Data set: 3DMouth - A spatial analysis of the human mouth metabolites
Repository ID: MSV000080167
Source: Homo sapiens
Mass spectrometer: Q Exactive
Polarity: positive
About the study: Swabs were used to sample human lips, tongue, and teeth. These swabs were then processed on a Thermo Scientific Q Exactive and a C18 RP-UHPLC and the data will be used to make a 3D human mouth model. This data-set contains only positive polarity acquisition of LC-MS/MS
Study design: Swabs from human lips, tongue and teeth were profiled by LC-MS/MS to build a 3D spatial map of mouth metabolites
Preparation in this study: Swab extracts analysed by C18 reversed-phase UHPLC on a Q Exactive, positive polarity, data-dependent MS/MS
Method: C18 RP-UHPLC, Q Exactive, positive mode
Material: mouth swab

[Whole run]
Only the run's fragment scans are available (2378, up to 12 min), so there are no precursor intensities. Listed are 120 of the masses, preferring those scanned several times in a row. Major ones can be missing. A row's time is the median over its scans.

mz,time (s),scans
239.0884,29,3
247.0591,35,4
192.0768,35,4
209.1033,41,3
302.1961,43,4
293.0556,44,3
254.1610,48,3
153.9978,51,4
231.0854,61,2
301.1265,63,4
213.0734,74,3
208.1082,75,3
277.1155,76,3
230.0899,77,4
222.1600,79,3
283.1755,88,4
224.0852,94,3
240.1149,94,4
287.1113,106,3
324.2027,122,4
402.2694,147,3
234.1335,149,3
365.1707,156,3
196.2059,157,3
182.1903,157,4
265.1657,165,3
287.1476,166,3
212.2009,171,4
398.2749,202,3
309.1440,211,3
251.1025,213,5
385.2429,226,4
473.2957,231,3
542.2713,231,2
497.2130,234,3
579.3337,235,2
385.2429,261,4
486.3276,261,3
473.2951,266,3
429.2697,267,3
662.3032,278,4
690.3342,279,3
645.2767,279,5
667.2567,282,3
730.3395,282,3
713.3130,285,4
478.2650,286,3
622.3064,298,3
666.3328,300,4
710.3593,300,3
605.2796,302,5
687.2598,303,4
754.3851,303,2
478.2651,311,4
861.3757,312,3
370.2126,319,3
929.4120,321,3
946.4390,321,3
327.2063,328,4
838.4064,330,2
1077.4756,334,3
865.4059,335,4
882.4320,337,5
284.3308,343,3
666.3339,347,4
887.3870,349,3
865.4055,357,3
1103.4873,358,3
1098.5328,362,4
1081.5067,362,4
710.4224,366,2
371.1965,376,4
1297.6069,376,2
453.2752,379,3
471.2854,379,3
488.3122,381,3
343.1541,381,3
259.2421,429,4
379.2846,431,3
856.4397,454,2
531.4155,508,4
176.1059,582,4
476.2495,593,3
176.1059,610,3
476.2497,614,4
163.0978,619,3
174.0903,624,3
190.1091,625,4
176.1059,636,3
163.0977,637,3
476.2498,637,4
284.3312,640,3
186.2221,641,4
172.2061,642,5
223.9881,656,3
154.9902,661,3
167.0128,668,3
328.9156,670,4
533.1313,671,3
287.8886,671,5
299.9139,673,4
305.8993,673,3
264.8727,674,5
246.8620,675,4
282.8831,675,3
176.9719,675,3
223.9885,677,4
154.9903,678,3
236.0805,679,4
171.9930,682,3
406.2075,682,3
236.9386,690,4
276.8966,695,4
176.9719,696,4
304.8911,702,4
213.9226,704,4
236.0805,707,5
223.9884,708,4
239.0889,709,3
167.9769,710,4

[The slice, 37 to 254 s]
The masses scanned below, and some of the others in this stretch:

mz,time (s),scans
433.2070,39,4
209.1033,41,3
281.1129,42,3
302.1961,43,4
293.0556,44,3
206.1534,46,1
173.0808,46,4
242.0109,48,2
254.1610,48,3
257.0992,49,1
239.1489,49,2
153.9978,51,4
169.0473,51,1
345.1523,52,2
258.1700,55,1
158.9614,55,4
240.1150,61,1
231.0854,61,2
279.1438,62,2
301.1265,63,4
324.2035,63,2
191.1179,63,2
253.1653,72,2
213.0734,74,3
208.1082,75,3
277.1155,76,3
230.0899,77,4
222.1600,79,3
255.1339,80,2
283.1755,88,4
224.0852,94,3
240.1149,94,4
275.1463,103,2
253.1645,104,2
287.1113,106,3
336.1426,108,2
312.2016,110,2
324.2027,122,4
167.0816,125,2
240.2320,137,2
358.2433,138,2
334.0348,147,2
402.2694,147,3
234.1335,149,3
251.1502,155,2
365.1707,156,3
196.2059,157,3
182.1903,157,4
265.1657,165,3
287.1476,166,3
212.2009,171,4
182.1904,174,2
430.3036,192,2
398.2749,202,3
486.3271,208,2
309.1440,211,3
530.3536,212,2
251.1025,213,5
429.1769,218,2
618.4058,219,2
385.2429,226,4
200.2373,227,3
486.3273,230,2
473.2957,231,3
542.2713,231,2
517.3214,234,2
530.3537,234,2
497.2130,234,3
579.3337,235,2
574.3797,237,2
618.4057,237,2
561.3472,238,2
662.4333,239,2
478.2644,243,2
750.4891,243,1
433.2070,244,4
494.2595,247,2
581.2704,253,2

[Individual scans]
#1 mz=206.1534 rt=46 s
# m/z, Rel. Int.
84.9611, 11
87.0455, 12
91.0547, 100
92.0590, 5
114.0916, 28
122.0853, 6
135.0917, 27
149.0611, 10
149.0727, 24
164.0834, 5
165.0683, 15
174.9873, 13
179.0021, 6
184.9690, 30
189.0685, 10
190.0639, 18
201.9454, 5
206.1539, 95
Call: Tentative composition C13H20NO+.

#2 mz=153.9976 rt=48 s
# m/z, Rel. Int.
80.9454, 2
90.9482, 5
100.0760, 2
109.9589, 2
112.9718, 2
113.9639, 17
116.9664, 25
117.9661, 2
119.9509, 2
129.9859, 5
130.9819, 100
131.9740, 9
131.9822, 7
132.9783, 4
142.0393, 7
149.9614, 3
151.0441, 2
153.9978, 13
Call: Likely inorganic or metal-containing ion.

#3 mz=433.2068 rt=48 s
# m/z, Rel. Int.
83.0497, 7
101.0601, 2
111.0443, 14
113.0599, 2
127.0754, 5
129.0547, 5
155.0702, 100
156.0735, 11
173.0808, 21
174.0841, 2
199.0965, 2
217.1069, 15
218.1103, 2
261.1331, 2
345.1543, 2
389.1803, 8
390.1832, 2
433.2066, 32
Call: Tentatively 1,4,7,14,17,20-hexaoxacyclohexacosane-8,13,21,26-tetrone, O=C1CCCCC(=O)OCCOCCOC(=O)CCCCC(=O)OCCOCCO1 (C20H32O10, [M+H]+). Class: Carboxylic acids and derivatives.
Peak formulas, by exact mass: 83.0497: C5H7O+ | 111.0443: C6H7O2+ | 127.0754: C7H11O2+ | 129.0547: C6H9O3+ | 173.0808: C8H13O4+ | 217.1069: C10H17O5+ | 389.1803: C18H29O9+ | 433.2066: C20H33O10+ (precursor)
Structure candidates for C20H32O10 [M+H]+, most likely first: 1,4,7,14,17,20-hexaoxacyclohexacosane-8,13,21,26-tetrone, O=C1CCCCC(=O)OCCOCCOC(=O)CCCCC(=O)OCCOCCO1: 67% | not listed: 33%

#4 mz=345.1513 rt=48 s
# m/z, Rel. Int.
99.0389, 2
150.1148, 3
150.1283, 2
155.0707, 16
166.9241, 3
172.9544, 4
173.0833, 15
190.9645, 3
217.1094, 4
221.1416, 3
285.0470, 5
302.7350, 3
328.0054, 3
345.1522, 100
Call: Tentative composition C14H26NaO8+. Another ion of the same compound would help confirm this.

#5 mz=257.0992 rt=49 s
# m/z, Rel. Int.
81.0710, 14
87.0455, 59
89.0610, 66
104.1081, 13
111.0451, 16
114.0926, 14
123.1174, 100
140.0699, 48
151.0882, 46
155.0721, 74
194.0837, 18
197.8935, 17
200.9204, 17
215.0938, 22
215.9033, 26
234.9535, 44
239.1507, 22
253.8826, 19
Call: Fragments with one fitting formula: 89.0610 C4H9O2+, 87.0455 C4H7O2+, 81.0710 C6H9+. Often a marker: 89.0610 (polyethylene glycol unit); isomers are possible.

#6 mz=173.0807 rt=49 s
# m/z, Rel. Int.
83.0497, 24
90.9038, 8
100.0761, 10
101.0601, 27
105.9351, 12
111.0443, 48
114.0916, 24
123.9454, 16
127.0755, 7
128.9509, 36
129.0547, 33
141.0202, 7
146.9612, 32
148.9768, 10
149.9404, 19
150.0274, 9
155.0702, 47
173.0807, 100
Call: Ion formula C8H13O4+; adduct and structure open. May be an in-source fragment.

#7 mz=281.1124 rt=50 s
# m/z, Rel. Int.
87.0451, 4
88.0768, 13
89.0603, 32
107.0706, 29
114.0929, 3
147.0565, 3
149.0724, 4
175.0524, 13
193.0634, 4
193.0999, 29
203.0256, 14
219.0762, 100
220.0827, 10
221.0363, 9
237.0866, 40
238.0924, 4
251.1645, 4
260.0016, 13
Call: Tentative composition C13H17N2O5+. This scan alone may not settle the call.
Peak formulas, by exact mass: 88.0768: C4H10NO+ | 89.0603: C4H9O2+ | 107.0706: C4H11O3+ | 219.0762: C11H11N2O3+ | 237.0866: C11H13N2O4+
Structure candidates for C13H18N2O6 [M+H-H2O]+, most likely first: Cc1ccc(NC(=O)OCCO)cc1NC(=O)OCCO: 16% | not listed: 84%

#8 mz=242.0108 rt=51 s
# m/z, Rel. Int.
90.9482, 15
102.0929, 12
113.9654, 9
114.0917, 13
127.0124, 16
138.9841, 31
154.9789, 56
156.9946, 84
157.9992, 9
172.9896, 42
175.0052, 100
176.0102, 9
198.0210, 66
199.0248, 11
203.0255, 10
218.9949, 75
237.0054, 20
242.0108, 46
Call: Likely iron adduct ion: FeC8H12NO4+.

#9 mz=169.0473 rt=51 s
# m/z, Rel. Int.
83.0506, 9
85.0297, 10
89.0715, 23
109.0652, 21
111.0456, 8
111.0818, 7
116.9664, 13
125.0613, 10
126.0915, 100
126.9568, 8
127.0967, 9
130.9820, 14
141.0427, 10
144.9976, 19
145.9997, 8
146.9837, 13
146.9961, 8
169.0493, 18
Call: Tentative composition C6H10NaO4+. This scan alone may not settle the call. Much of the strong signal is not assigned to this ion.

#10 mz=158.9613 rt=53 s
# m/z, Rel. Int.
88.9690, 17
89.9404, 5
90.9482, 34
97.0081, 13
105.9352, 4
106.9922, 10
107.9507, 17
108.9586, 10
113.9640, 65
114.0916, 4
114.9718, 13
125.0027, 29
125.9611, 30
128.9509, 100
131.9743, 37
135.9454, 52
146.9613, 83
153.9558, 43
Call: Likely salt cluster ion.

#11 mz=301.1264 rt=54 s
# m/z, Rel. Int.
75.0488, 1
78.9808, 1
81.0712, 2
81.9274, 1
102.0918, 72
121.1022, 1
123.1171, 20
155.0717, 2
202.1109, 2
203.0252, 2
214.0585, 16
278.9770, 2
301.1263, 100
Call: Likely formula C13H18N4O3 ([M+Na]+, ion C13H18N4NaO3+). Another ion of the same compound would help confirm this.
Peak formulas, by exact mass: 102.0918: C5H12NO+ | 123.1171: C9H15+ | 214.0585: C9H9N3NaO2+ | 301.1263: C13H18N4NaO3+ (precursor)

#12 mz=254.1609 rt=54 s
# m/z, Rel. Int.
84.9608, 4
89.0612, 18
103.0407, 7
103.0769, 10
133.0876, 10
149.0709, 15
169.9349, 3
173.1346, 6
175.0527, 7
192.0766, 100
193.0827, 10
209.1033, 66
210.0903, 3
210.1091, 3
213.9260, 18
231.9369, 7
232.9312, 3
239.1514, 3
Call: Mass differences fit C2H7N to 209.1033. Fragments with one fitting formula: 103.0769 C5H11O2+, 89.0612 C4H9O2+. Often a marker: 89.0612 (polyethylene glycol unit); isomers are possible.

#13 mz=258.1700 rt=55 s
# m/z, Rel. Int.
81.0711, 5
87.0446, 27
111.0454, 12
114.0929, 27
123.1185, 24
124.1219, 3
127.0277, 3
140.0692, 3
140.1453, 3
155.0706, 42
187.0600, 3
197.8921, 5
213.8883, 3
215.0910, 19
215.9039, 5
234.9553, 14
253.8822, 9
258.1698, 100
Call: Tentative composition C13H24NO4+. This scan alone may not settle the call.
Peak formulas, by exact mass: 81.0711: C6H9+ | 87.0446: C4H7O2+ | 111.0454: C6H7O2+ | 114.0929: C6H12NO+ | 258.1698: C13H24NO4+ (precursor)
Structure candidates for C13H23NO4 [M+H]+, most likely first: 4-oxo-4-(2,2,6,6-tetramethylpiperidin-4-yl)oxybutanoic acid, CC1(C)CC(OC(=O)CCC(=O)O)CC(C)(C)N1: 11% | not listed: 89%

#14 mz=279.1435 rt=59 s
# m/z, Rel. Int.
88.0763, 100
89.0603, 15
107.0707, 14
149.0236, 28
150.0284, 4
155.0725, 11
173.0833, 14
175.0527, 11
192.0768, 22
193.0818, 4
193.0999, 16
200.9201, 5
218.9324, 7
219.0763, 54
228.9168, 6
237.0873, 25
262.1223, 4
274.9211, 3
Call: Elutes with scan 11, and the two masses fit one molecule, C13H18N4O3, as [M+Na]+ there and [M+H]+ here. So this ion is probably C13H19N4O3+.
Peak formulas, by exact mass: 88.0763: C4H10NO+ | 107.0707: C4H11O3+ | 149.0236: C8H5O3+ | 173.0833: C9H9N4+ | 192.0768: C9H10N3O2+ | 219.0763: C11H11N2O3+

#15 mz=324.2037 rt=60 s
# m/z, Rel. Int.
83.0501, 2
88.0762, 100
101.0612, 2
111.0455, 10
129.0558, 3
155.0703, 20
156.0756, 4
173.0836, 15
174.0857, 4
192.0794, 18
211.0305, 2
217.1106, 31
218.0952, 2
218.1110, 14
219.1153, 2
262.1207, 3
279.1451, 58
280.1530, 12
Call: Mass differences fit C2H7N to 279.1451. Fragments with one fitting formula: 111.0455 C6H7O2+, 88.0762 C4H10NO+.

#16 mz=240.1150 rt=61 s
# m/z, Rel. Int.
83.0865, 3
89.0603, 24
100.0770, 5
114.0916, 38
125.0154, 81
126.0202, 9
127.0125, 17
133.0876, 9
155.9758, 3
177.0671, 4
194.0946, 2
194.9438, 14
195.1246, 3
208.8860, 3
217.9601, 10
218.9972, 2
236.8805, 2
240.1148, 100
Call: Tentative composition C13H19ClNO+.
Peak formulas, by exact mass: 100.0770: C5H10NO+ | 114.0916: C6H12NO+ | 125.0154: C7H6Cl+ | 240.1148: C13H19ClNO+ (precursor)

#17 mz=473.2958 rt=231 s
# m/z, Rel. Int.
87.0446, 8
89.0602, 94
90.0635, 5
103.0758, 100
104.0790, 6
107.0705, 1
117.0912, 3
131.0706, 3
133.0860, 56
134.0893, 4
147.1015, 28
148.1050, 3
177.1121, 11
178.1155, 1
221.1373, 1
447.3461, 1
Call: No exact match. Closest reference: undecaethylene glycol, OCCOCCOCCOCCOCCOCCOCCOCCOCCOCCOCCO ([M+H]+ 503.3062), shifted by -30.0106 (-CH2O). So [M+H]+ of C21H44O11. The scaffold is a hypothesis.
Peak formulas, by exact mass: 87.0446: C4H7O2+ | 89.0602: C4H9O2+ | 103.0758: C5H11O2+ | 107.0705: C4H11O3+ | 117.0912: C6H13O2+ | 131.0706: C6H11O3+ | 147.1015: C7H15O3+ | 177.1121: C8H17O4+ | 221.1373: C10H21O5+

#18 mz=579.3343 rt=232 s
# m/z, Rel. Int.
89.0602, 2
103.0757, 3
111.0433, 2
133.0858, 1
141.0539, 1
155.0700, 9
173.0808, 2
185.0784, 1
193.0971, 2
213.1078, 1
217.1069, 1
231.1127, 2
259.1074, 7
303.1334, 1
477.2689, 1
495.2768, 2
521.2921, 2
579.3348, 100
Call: Likely formula C26H52O12 ([M+Na]+, ion C26H52NaO12+). Class: Organooxygen compounds. Another ion of the same compound would help confirm this.
Peak formulas, by exact mass: 89.0602: C4H9O2+ | 103.0757: C5H11O2+ | 111.0433: C6H7O2+ | 141.0539: C7H9O3+ | 173.0808: C8H13O4+ | 185.0784: C7H14NaO4+ | 495.2768: C21H44NaO11+ | 521.2921: C23H46NaO11+ | 579.3348: C26H52NaO12+ (precursor)

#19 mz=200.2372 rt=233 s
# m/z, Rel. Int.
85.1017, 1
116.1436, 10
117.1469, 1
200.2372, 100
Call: Ion formula C13H30N+; adduct and structure open. Class: Organonitrogen compounds.
Peak formulas, by exact mass: 85.1017: C6H13+ | 116.1436: C7H18N+ | 200.2372: C13H30N+ (precursor)

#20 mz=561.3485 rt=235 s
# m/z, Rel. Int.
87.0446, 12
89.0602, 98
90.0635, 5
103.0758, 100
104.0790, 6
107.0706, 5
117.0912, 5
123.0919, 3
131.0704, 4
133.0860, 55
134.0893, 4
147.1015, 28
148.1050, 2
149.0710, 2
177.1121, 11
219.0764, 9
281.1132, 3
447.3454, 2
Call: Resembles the [M+H]+ spectrum of HO-PEG13-OH (OCCOCCOCCOCCOCCOCCOCCOCCOCCOCCOCCOCCOCCO, m/z 591.3586); the precursor differs by -CH2O. So [M+H]+ of C25H52O13. The formula is firmer than the structure.
Peak formulas, by exact mass: 87.0446: C4H7O2+ | 89.0602: C4H9O2+ | 103.0758: C5H11O2+ | 117.0912: C6H13O2+ | 131.0704: C6H11O3+ | 147.1015: C7H15O3+ | 177.1121: C8H17O4+

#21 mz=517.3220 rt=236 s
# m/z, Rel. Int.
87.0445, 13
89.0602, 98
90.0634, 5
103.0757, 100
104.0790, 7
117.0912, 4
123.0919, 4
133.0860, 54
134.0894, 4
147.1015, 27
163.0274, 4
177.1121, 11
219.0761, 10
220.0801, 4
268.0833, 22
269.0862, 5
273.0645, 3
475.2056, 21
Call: Likely formula C23H48O12 ([M+H]+, ion C23H49O12+). Class: Organooxygen compounds.
Peak formulas, by exact mass: 87.0445: C4H7O2+ | 89.0602: C4H9O2+ | 103.0757: C5H11O2+ | 117.0912: C6H13O2+ | 147.1015: C7H15O3+ | 177.1121: C8H17O4+

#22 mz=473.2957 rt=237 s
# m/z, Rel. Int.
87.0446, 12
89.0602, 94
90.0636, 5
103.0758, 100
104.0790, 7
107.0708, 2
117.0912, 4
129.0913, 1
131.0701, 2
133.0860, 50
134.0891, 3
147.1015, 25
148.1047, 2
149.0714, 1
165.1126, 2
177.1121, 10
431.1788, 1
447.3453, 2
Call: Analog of undecaethylene glycol (OCCOCCOCCOCCOCCOCCOCCOCCOCCOCCOCCO); mass difference -30.0106, -CH2O. Likely C21H44O11, observed as [M+H]+. The link is tentative.
Peak formulas, by exact mass: 87.0446: C4H7O2+ | 89.0602: C4H9O2+ | 103.0758: C5H11O2+ | 107.0708: C4H11O3+ | 117.0912: C6H13O2+ | 131.0701: C6H11O3+ | 147.1015: C7H15O3+ | 177.1121: C8H17O4+

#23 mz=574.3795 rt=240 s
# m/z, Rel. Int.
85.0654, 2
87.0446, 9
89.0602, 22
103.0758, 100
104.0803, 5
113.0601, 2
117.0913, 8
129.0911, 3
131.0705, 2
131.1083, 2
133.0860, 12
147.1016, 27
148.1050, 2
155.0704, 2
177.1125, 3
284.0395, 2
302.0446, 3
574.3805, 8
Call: Elutes with scan 18, and the two masses fit one molecule, C26H52O12, as [M+Na]+ there and [M+NH4]+ here. Tentatively C=CCOCCOCCOCCOCCOCCOCCOCCOCCOCCOCCOCCOC (C26H52O12, [M+NH4]+). Class: Organooxygen compounds.
Peak formulas, by exact mass: 87.0446: C4H7O2+ | 89.0602: C4H9O2+ | 103.0758: C5H11O2+ | 117.0913: C6H13O2+ | 147.1016: C7H15O3+ | 574.3805: C26H56NO12+ (precursor)
Structure candidates for C26H52O12 [M+NH4]+, most likely first: C=CCOCCOCCOCCOCCOCCOCCOCCOCCOCCOCCOCCOC: 50% | COCCOCCOCCOCCOCCOCCOCCOCCOCCOCCOC1CCCCO1: 6% | COCCOCCOCCOCCOCCOCCOCCOCCOCCOCCC(=O)OC(C)(C)C: 5% | not listed: 39%

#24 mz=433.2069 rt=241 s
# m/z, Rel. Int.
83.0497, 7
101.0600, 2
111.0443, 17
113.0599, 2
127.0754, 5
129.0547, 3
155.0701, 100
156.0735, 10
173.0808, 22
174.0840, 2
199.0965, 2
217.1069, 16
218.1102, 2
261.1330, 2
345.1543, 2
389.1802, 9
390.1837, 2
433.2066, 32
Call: Ion formula C20H33O10+; adduct and structure open. Class: Carboxylic acids and derivatives. May be an in-source fragment.
Peak formulas, by exact mass: 83.0497: C5H7O+ | 111.0443: C6H7O2+ | 127.0754: C7H11O2+ | 173.0808: C8H13O4+ | 217.1069: C10H17O5+ | 389.1802: C18H29O9+ | 433.2066: C20H33O10+ (precursor)

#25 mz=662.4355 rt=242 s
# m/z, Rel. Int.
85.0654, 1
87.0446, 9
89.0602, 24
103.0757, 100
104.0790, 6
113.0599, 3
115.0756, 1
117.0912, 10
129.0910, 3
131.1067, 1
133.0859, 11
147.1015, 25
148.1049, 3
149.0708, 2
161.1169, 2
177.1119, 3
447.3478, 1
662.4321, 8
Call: Likely formula C30H60O14 ([M+NH4]+, ion C30H64NO14+). Class: Organooxygen compounds.
Peak formulas, by exact mass: 87.0446: C4H7O2+ | 89.0602: C4H9O2+ | 103.0757: C5H11O2+ | 117.0912: C6H13O2+ | 147.1015: C7H15O3+ | 662.4321: C30H64NO14+ (precursor)

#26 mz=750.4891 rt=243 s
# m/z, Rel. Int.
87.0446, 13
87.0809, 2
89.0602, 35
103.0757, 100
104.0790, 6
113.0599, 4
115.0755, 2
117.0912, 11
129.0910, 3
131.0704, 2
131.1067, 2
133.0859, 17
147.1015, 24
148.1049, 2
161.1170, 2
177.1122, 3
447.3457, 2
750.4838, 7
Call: Likely formula C34H68O16 ([M+NH4]+, ion C34H72NO16+). Class: Organooxygen compounds.
Peak formulas, by exact mass: 87.0446: C4H7O2+ | 89.0602: C4H9O2+ | 103.0757: C5H11O2+ | 117.0912: C6H13O2+ | 147.1015: C7H15O3+ | 750.4838: C34H72NO16+ (precursor)
Structure candidates for C34H68O16 [M+NH4]+, most likely first: C=CCOCCOCCOCCOCCOCCOCCOCCOCCOCCOCCOCCOCCOCCOCCOCCOC: 44% | C=C(C)OCCOCCOCCOCCOCCOCCOCCOCCOCCOCCOCCOCCOCCOCCOCCOC (in silico): 3% | C=COCCCOCCOCCOCCOCCOCCOCCOCCOCCOCCOCCOCCOCCOCCOCCOC: 3% | COCCOCCOCCOCCOCCOCCOCCOCCOCCOCCOCCOCCOCCOCCOC1CCCCO1 (in silico): 3% | not listed: 47%

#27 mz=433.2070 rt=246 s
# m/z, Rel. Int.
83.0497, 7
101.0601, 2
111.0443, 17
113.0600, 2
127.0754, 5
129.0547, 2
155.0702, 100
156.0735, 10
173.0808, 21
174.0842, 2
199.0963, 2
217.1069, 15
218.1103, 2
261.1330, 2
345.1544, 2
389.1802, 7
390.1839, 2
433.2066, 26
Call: Ion formula C20H33O10+; adduct and structure open. Class: Carboxylic acids and derivatives. May be an in-source fragment.
Peak formulas, by exact mass: 83.0497: C5H7O+ | 111.0443: C6H7O2+ | 127.0754: C7H11O2+ | 173.0808: C8H13O4+ | 217.1069: C10H17O5+ | 389.1802: C18H29O9+ | 433.2066: C20H33O10+ (precursor)

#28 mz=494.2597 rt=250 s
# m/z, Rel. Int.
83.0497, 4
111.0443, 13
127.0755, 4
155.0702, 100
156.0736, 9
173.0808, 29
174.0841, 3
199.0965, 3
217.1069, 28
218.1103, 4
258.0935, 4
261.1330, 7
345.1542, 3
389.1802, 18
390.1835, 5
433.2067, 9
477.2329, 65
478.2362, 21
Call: Likely formula C22H36O11 ([M+NH4]+, ion C22H40NO11+). Class: Carboxylic acids and derivatives.
Peak formulas, by exact mass: 83.0497: C5H7O+ | 111.0443: C6H7O2+ | 173.0808: C8H13O4+ | 217.1069: C10H17O5+ | 261.1330: C12H21O6+ | 389.1802: C18H29O9+ | 433.2067: C20H33O10+ | 477.2329: C22H37O11+

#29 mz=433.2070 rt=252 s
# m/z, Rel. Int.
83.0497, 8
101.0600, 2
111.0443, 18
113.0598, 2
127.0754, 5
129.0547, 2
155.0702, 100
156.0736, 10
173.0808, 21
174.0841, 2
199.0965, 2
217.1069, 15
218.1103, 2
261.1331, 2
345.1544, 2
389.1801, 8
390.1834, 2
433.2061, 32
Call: Ion formula C20H33O10+; adduct and structure open. Class: Carboxylic acids and derivatives. May be an in-source fragment.
Peak formulas, by exact mass: 83.0497: C5H7O+ | 111.0443: C6H7O2+ | 127.0754: C7H11O2+ | 173.0808: C8H13O4+ | 217.1069: C10H17O5+ | 389.1801: C18H29O9+ | 433.2061: C20H33O10+ (precursor)

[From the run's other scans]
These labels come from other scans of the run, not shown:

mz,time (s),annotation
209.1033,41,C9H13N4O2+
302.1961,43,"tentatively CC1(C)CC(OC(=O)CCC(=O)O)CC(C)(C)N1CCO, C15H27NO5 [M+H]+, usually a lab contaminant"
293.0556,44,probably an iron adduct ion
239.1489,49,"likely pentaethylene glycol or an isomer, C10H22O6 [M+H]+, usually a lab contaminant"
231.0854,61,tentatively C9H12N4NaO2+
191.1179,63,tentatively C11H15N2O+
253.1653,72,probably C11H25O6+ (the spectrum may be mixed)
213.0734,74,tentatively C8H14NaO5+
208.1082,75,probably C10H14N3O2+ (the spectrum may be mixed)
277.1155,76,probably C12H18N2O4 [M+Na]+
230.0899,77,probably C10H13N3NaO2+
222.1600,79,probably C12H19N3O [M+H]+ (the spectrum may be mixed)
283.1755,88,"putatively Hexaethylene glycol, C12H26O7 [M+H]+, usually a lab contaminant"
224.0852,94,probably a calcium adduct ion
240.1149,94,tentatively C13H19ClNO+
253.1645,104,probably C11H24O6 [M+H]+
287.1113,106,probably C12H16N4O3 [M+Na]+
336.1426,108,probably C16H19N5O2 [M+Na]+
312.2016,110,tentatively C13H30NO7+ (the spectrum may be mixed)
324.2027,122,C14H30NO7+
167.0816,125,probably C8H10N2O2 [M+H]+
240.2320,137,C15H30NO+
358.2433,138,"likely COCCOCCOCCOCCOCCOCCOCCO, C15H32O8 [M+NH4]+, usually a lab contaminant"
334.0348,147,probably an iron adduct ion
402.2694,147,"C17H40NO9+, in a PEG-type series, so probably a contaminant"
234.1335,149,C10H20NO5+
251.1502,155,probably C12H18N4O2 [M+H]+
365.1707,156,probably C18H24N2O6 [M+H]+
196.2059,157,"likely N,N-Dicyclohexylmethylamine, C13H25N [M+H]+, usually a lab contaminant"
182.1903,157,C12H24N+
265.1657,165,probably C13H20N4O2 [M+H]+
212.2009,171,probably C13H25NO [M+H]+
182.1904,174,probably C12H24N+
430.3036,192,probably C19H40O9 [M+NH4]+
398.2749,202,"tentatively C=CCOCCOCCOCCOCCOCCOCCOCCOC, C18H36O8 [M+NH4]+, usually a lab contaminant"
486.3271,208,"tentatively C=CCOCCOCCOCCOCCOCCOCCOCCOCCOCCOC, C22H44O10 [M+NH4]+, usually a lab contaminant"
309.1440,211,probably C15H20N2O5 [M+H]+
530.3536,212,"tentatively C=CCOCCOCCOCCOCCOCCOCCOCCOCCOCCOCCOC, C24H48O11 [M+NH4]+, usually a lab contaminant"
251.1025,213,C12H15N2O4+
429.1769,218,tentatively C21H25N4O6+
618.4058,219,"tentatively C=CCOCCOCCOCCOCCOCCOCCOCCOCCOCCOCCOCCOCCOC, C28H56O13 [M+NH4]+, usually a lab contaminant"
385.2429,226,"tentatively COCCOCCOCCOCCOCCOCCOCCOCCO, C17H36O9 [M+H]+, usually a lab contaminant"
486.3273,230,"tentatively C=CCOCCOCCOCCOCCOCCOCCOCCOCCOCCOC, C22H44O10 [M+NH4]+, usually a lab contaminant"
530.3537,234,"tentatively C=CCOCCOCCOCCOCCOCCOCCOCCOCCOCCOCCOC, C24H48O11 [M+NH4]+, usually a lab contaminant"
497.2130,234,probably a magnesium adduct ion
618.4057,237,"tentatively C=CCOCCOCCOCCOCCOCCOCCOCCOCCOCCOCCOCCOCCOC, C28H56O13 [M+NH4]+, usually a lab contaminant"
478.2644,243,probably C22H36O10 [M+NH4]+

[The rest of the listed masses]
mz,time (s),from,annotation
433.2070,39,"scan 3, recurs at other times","tentatively 1,4,7,14,17,20-hexaoxacyclohexacosane-8,13,21,26-tetrone, C20H32O10 [M+H]+, usually a lab contaminant (perhaps background, or a peak's tail)"
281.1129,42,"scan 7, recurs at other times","tentatively C13H17N2O5+ (perhaps background, or a peak's tail)"
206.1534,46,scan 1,tentatively C13H20NO+
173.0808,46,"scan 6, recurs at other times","probably C8H13O4+ (perhaps background, or a peak's tail)"
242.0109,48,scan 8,probably an iron adduct ion
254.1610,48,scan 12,not assigned
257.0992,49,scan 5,not assigned
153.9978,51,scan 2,probably an inorganic or metal-containing ion
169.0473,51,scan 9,tentatively C6H10NaO4+ (the spectrum may be mixed)
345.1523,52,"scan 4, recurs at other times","tentatively C14H26NaO8+ (perhaps background, or a peak's tail)"
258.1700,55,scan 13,tentatively C13H24NO4+
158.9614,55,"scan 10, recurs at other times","probably a salt cluster ion (perhaps background, or a peak's tail)"
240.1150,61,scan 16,tentatively C13H19ClNO+
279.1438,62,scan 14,probably C13H18N4O3 [M+H]+
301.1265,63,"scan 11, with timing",probably [M+Na]+ of the molecule that gives 279.1438 (C13H18N4O3)
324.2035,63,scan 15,not assigned
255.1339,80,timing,probably [M+H]+ of the molecule that gives 277.1155 (C12H18N2O4)
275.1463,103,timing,probably [M+Na]+ of the molecule that gives 253.1645 (C11H24O6)
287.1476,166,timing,probably [M+Na]+ of the molecule that gives 265.1657 (C13H20N4O2)
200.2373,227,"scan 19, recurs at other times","C13H30N+ (perhaps background, or a peak's tail)"
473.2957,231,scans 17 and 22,"probably C21H44O11 [M+H]+, in a PEG-type series, so probably a contaminant"
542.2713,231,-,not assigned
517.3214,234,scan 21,"probably C23H48O12 [M+H]+, in a PEG-type series, so probably a contaminant"
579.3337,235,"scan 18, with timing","probably [M+Na]+ of the molecule that gives 574.3797 (tentatively C=CCOCCOCCOCCOCCOCCOCCOCCOCCOCCOCCOCCOC), usually a lab contaminant"
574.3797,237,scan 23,"tentatively C=CCOCCOCCOCCOCCOCCOCCOCCOCCOCCOCCOCCOC, C26H52O12 [M+NH4]+, usually a lab contaminant"
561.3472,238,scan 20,"probably C25H52O13 [M+H]+, in a PEG-type series, so probably a contaminant"
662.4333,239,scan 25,"probably C30H60O14 [M+NH4]+, in a PEG-type series, so probably a contaminant"
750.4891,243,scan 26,"probably C34H68O16 [M+NH4]+, in a PEG-type series, so probably a contaminant"
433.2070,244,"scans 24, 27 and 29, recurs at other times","C20H33O10+ (perhaps background, or a peak's tail)"
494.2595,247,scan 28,probably C22H36O11 [M+NH4]+
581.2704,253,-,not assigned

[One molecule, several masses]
- At 62 s, 2 masses probably come from one molecule, C13H18N4O3: 279.1438 [M+H]+ and 301.1265 [M+Na]+.
- At 76 s, 2 masses probably come from one molecule, C12H18N2O4: 277.1155 [M+Na]+ and 255.1339 [M+H]+.
- At 104 s, 2 masses probably come from one molecule, C11H24O6: 253.1645 [M+H]+ and 275.1463 [M+Na]+.
- At 165 s, 2 masses probably come from one molecule, C13H20N4O2: 265.1657 [M+H]+ and 287.1476 [M+Na]+.
- At 237 s, 2 masses probably come from one molecule, tentatively C=CCOCCOCCOCCOCCOCCOCCOCCOCCOCCOCCOCCOC (C26H52O12), usually a lab contaminant: 574.3797 [M+NH4]+ and 579.3337 [M+Na]+.